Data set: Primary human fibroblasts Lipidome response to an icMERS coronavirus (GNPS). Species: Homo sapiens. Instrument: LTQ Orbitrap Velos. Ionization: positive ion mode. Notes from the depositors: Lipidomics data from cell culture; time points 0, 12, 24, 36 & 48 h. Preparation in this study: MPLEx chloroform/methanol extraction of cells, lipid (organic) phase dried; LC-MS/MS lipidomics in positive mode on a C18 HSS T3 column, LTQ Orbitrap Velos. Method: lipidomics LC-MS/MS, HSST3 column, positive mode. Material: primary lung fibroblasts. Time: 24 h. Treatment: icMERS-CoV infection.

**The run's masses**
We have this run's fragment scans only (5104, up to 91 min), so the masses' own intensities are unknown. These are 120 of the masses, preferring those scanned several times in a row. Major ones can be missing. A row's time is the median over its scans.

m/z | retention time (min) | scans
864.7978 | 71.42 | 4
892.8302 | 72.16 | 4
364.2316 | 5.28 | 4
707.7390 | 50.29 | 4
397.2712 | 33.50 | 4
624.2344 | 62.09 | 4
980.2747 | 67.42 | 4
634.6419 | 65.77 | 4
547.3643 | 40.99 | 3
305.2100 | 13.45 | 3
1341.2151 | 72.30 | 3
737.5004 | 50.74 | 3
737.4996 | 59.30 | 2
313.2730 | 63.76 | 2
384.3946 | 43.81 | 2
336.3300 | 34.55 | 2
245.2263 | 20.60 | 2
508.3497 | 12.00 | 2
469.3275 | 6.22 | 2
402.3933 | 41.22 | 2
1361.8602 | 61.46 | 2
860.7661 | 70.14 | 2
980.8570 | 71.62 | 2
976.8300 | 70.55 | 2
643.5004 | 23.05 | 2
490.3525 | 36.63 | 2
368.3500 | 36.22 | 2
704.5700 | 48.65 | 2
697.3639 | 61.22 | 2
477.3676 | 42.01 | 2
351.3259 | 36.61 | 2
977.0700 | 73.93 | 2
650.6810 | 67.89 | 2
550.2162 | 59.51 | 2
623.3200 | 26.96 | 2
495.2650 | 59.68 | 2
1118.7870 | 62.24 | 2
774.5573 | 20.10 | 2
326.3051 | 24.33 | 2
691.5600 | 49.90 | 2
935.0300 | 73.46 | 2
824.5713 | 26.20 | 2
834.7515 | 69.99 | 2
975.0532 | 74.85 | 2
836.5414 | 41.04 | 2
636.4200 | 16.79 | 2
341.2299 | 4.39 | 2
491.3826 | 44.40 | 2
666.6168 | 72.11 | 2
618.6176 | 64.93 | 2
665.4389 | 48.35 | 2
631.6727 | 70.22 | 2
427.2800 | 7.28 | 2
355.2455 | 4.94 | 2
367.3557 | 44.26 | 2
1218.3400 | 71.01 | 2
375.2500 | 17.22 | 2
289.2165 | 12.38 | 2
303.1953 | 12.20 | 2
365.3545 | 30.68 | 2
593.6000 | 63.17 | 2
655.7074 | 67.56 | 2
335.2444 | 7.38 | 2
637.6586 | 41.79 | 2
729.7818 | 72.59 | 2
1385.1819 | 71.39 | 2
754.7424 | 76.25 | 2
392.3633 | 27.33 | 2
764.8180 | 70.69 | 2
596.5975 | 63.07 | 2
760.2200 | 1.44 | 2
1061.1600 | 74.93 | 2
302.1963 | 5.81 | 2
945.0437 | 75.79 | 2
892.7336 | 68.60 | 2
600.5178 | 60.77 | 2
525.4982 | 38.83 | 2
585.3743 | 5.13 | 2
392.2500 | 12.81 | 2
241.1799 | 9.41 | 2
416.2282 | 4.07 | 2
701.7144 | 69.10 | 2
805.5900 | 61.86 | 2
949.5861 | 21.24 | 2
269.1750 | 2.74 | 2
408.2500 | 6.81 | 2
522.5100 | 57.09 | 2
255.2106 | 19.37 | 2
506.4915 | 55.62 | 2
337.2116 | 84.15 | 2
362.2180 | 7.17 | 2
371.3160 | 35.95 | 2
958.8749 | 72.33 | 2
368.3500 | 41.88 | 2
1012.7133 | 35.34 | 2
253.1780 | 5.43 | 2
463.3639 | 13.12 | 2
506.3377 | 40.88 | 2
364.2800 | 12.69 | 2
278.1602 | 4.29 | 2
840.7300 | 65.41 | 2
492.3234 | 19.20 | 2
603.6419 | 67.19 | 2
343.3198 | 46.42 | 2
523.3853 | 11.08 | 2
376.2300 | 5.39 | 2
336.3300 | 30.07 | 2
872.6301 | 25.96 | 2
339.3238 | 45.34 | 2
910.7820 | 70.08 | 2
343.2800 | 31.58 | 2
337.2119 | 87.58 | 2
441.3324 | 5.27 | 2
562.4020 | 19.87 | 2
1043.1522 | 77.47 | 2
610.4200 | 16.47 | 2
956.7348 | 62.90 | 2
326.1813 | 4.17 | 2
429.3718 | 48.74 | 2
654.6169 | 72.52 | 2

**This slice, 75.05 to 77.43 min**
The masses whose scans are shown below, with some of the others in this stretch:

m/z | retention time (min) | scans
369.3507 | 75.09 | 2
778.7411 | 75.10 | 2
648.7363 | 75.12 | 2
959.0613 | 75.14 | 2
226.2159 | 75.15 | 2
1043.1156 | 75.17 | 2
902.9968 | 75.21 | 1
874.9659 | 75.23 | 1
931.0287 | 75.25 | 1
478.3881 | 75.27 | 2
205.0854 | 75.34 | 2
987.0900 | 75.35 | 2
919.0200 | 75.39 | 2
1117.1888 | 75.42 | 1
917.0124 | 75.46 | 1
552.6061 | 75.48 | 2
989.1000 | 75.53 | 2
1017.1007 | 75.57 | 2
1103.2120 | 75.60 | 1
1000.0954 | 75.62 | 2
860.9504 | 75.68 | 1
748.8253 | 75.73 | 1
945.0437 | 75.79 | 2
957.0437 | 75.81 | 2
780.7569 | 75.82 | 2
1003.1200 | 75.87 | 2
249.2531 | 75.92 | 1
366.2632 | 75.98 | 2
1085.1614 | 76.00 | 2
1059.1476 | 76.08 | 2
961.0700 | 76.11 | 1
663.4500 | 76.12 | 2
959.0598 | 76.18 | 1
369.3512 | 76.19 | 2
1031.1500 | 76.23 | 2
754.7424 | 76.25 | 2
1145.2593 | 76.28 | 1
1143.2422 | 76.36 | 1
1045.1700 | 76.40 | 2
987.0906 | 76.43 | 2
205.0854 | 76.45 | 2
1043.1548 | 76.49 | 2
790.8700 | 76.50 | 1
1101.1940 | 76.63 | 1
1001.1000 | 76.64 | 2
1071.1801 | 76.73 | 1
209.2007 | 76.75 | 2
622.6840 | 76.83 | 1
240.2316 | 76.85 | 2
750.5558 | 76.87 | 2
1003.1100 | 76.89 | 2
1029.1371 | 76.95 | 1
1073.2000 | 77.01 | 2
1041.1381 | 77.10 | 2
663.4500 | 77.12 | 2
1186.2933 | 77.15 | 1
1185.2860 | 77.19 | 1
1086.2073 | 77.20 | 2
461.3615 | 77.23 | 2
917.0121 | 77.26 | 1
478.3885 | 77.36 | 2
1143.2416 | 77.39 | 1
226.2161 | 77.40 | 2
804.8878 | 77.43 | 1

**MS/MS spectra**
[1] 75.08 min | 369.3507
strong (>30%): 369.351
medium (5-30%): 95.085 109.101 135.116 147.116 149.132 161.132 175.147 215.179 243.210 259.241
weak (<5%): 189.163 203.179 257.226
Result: Ion formula C27H45+; adduct and structure open. (p = 1.00).
Peak formulas, by exact mass: m/z 369.351 C27H45+ (precursor) | m/z 259.241 C19H31+ | m/z 257.226 C19H29+ | m/z 243.210 C18H27+ | m/z 215.179 C16H23+ | m/z 203.179 C15H23+ | m/z 189.163 C14H21+ | m/z 175.147 C13H19+ | m/z 161.132 C12H17+ | m/z 149.132 C11H17+ | m/z 147.116 C11H15+ | m/z 135.116 C10H15+ | m/z 109.101 C8H13+ | m/z 95.085 C7H11+

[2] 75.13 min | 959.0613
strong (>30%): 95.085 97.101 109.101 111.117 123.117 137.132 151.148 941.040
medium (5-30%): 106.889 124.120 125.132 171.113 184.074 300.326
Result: Low-mass fragments fit 151.148 C11H19+, 137.132 C10H17+, 125.132 C9H17+, 123.117 C9H15+, 111.117 C8H15+, 109.101 C8H13+, 97.101 C7H13+, 95.085 C7H11+. No formula scored well. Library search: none.

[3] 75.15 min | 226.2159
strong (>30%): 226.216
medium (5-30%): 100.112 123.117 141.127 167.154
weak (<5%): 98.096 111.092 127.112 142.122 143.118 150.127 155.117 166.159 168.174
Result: Ion formula probably C14H28NO+. The call may need more than this one scan. (p = 0.71).
Peak formulas, by exact mass: m/z 226.216 C14H28NO+ (precursor) | m/z 166.159 C11H20N+ | m/z 141.127 C9H17O+ | m/z 123.117 C9H15+ | m/z 100.112 C6H14N+ | m/z 98.096 C6H12N+

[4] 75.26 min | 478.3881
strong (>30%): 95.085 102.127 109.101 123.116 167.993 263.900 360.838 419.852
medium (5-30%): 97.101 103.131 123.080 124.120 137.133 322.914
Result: Ion formula probably C29H52NO4+. This scan alone may not settle the call.

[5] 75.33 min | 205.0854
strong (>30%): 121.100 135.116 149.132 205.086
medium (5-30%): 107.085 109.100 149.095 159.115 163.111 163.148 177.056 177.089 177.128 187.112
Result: Ion formula C12H13O3+; adduct and structure open. This scan alone may not settle the call.

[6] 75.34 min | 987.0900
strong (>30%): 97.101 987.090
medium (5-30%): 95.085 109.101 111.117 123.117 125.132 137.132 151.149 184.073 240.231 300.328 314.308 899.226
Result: Low-mass fragments fit 151.149 C11H19+, 137.132 C10H17+, 125.132 C9H17+, 123.117 C9H15+, 111.117 C8H15+, 109.101 C8H13+, 97.101 C7H13+, 95.085 C7H11+. No formula scored well. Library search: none.

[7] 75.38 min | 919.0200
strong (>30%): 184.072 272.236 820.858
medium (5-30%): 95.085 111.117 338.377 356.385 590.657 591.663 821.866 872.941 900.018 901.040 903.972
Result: Low-mass fragments fit 111.117 C8H15+, 95.085 C7H11+. No formula scored well. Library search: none.

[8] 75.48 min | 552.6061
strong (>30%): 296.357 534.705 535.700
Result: Ion formula probably C37H78NO+.

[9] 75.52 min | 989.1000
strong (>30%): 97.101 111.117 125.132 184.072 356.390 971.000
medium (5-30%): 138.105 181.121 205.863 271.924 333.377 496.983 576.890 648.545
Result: Low-mass fragments fit 125.132 C9H17+, 111.117 C8H15+, 97.101 C7H13+. No formula scored well. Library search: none.

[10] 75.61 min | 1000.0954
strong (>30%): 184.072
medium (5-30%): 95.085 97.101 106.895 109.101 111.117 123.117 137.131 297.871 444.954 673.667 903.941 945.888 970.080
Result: Losses from the precursor: CH2O to 970.080. Low-mass fragments fit 123.117 C9H15+, 111.117 C8H15+, 109.101 C8H13+, 97.101 C7H13+, 95.085 C7H11+. No formula scored well. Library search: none.

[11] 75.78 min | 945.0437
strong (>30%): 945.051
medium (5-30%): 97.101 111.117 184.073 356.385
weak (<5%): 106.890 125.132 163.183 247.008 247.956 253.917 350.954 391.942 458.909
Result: Low-mass fragments fit 125.132 C9H17+, 111.117 C8H15+, 97.101 C7H13+. No formula scored well. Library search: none.

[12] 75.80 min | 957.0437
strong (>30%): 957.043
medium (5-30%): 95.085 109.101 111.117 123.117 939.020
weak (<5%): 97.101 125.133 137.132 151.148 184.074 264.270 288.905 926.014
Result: Low-mass fragments fit 151.148 C11H19+, 137.132 C10H17+, 125.133 C9H17+, 123.117 C9H15+, 111.117 C8H15+, 109.101 C8H13+, 97.101 C7H13+, 95.085 C7H11+. No formula scored well. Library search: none.

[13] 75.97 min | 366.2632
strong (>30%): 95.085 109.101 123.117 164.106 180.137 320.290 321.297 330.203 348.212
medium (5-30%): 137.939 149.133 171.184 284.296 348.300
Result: Ion formula probably C21H36NO4+. This scan alone may not settle the call.

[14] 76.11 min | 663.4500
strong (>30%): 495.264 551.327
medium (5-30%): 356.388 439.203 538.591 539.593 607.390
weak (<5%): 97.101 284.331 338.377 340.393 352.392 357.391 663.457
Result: Neutral formula C42H63O4P ([M+H]+); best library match Tris(2,4-di-tert-butylphenyl)phosphate, SMILES CC(C)(C)c1ccc(OP(=O)(Oc2ccc(C(C)(C)C)cc2C(C)(C)C)Oc2ccc(C(C)(C)C)cc2C(C)(C)C)c(C(C)(C)C)c1. Stereochemistry is not determined.
Peak formulas, by exact mass: m/z 663.457 C42H64O4P+ (precursor) | m/z 607.390 C38H56O4P+ | m/z 551.327 C34H48O4P+ | m/z 495.264 C30H40O4P+ | m/z 439.203 C26H32O4P+

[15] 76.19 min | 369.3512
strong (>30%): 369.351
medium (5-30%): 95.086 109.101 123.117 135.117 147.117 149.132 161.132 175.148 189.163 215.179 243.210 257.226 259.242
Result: Ion formula C27H45+; adduct and structure open. (p = 1.00). Likely class: Steroids and steroid derivatives.
Peak formulas, by exact mass: m/z 369.351 C27H45+ (precursor) | m/z 259.242 C19H31+ | m/z 257.226 C19H29+ | m/z 243.210 C18H27+ | m/z 215.179 C16H23+ | m/z 189.163 C14H21+ | m/z 175.148 C13H19+ | m/z 161.132 C12H17+ | m/z 149.132 C11H17+ | m/z 147.117 C11H15+ | m/z 135.117 C10H15+ | m/z 123.117 C9H15+ | m/z 109.101 C8H13+ | m/z 95.086 C7H11+

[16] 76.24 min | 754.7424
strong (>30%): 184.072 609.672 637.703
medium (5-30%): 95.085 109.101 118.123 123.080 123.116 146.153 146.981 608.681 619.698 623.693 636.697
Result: Low-mass fragments fit 146.153 C8H20NO+, 123.116 C9H15+, 118.123 C6H16NO+, 109.101 C8H13+, 95.085 C7H11+. No formula scored well. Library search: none.

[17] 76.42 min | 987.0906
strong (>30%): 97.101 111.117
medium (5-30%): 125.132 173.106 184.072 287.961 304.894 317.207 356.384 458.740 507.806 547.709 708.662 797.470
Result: Low-mass fragments fit 125.132 C9H17+, 111.117 C8H15+, 97.101 C7H13+. No formula scored well. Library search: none.

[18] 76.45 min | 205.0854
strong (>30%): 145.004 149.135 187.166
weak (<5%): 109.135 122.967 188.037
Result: Ion formula C12H13O3+; adduct and structure open. This scan alone may not settle the call. Much of the strong signal is not assigned to this ion.

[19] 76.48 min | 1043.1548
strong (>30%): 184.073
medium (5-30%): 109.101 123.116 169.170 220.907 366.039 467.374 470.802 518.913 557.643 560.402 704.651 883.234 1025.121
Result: Low-mass fragments fit 169.170 C10H21N2+, 109.101 C8H13+. No formula scored well. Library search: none.

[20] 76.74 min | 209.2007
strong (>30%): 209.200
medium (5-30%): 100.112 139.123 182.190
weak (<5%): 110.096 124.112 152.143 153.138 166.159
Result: Likely formula C13H24N2 ([M+H]+, ion C13H25N2+). (p = 0.82).
Peak formulas, by exact mass: m/z 209.200 C13H25N2+ (precursor) | m/z 182.190 C12H24N+ | m/z 166.159 C11H20N+ | m/z 153.138 C9H17N2+ | m/z 139.123 C8H15N2+ | m/z 100.112 C6H14N+

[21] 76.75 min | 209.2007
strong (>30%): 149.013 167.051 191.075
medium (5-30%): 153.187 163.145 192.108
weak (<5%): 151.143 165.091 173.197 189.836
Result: Ion formula C13H25N2+; adduct and structure open. This scan alone may not settle the call. Much of the strong signal is not assigned to this ion.

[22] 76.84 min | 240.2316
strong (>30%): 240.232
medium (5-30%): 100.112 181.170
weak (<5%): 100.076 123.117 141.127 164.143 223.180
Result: Ion formula probably C15H30NO+.

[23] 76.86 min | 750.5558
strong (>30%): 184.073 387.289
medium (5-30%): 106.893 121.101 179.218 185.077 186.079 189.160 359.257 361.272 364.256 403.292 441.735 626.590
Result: Low-mass fragments fit 121.101 C9H13+. No formula scored well. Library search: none.

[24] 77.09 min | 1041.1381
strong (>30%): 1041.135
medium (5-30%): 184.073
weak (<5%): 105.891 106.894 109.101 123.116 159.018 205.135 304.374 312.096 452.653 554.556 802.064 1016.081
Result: Low-mass fragments fit 123.116 C9H15+, 109.101 C8H13+. No formula scored well. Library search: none.

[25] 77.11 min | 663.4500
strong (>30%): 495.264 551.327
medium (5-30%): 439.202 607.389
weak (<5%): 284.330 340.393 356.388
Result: [M+H]+ of Tris(2,4-di-tert-butylphenyl)phosphate (C42H63O4P); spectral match. CC(C)(C)c1ccc(OP(=O)(Oc2ccc(C(C)(C)C)cc2C(C)(C)C)Oc2ccc(C(C)(C)C)cc2C(C)(C)C)c(C(C)(C)C)c1.
Peak formulas, by exact mass: m/z 607.389 C38H56O4P+ | m/z 551.327 C34H48O4P+ | m/z 495.264 C30H40O4P+ | m/z 439.202 C26H32O4P+

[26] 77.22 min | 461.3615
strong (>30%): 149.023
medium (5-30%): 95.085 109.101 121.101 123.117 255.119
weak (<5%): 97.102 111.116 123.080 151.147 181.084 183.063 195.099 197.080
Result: Likely formula C29H48O4 ([M+H]+, ion C29H49O4+). This scan alone may not settle the call. (p = 0.72).
Peak formulas, by exact mass: m/z 183.063 C9H11O4+ | m/z 151.147 C11H19+ | m/z 149.023 C8H5O3+ | m/z 123.117 C9H15+ | m/z 123.080 C8H11O+ | m/z 121.101 C9H13+ | m/z 111.116 C8H15+ | m/z 109.101 C8H13+ | m/z 97.102 C7H13+ | m/z 95.085 C7H11+

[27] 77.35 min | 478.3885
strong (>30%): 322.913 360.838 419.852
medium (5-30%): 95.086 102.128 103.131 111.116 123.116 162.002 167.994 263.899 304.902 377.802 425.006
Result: Ion formula probably C29H52NO4+. This scan alone may not settle the call. Much of the strong signal is not assigned to this ion.

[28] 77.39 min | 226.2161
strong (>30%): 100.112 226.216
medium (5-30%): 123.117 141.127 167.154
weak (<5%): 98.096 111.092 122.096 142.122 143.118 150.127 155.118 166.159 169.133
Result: Ion formula probably C14H28NO+. The call may need more than this one scan. (p = 0.69).
Peak formulas, by exact mass: m/z 226.216 C14H28NO+ (precursor) | m/z 166.159 C11H20N+ | m/z 141.127 C9H17O+ | m/z 123.117 C9H15+ | m/z 100.112 C6H14N+ | m/z 98.096 C6H12N+

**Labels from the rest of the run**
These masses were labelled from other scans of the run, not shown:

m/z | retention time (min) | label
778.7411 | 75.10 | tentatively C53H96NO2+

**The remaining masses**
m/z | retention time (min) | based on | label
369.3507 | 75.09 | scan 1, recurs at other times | C27H45+ (perhaps background, or a peak's tail)
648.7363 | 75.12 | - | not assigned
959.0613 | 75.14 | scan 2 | not assigned
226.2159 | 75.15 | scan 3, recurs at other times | tentatively C14H28NO+ (perhaps background, or a peak's tail)
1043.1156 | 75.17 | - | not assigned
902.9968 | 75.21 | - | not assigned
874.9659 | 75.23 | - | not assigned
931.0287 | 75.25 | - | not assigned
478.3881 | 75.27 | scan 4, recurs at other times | tentatively C29H52NO4+ (perhaps background, or a peak's tail)
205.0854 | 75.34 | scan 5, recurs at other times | probably C12H13O3+ (perhaps background, or a peak's tail)
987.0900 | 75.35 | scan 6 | not assigned
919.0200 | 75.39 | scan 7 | not assigned
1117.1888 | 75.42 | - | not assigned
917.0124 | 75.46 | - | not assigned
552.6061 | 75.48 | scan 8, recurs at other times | tentatively C37H78NO+ (perhaps background, or a peak's tail)
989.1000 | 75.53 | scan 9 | not assigned
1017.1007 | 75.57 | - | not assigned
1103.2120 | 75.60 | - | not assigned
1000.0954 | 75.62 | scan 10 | not assigned
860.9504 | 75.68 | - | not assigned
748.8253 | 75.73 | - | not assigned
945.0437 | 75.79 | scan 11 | not assigned
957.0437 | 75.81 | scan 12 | not assigned
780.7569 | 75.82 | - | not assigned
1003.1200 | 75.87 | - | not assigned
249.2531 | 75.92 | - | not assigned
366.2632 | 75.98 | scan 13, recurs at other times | tentatively C21H36NO4+ (perhaps background, or a peak's tail)
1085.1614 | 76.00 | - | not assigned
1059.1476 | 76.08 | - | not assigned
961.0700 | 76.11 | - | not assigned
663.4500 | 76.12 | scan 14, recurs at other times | putatively Tris(2,4-di-tert-butylphenyl)phosphate, C42H63O4P [M+H]+, usually a lab contaminant (perhaps background, or a peak's tail)
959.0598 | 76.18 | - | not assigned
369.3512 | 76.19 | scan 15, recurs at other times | C27H45+ (perhaps background, or a peak's tail)
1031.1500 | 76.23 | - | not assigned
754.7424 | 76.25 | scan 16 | not assigned
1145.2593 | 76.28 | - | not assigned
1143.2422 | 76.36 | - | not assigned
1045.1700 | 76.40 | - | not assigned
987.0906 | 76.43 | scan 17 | not assigned
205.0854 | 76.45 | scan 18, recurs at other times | probably C12H13O3+ (the spectrum may be mixed) (perhaps background, or a peak's tail)
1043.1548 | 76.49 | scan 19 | not assigned
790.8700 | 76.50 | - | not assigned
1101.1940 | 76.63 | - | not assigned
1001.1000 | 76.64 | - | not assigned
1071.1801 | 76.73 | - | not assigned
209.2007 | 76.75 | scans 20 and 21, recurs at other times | probably C13H24N2 [M+H]+ (perhaps background, or a peak's tail)
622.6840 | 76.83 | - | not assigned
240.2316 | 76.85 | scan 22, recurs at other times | tentatively C15H30NO+ (perhaps background, or a peak's tail)
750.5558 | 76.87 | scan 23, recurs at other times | not assigned (perhaps background, or a peak's tail)
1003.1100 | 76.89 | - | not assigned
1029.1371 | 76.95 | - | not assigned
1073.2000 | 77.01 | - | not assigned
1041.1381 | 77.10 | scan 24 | not assigned
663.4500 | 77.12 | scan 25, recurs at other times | putatively Tris(2,4-di-tert-butylphenyl)phosphate, C42H63O4P [M+H]+, usually a lab contaminant (perhaps background, or a peak's tail)
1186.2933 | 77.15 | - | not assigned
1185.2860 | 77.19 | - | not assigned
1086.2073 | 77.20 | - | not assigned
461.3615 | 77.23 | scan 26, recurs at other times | probably C29H48O4 [M+H]+ (perhaps background, or a peak's tail)
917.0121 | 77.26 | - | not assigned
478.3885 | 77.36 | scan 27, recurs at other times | tentatively C29H52NO4+ (the spectrum may be mixed) (perhaps background, or a peak's tail)
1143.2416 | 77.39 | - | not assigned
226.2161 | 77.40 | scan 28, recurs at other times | tentatively C14H28NO+ (perhaps background, or a peak's tail)
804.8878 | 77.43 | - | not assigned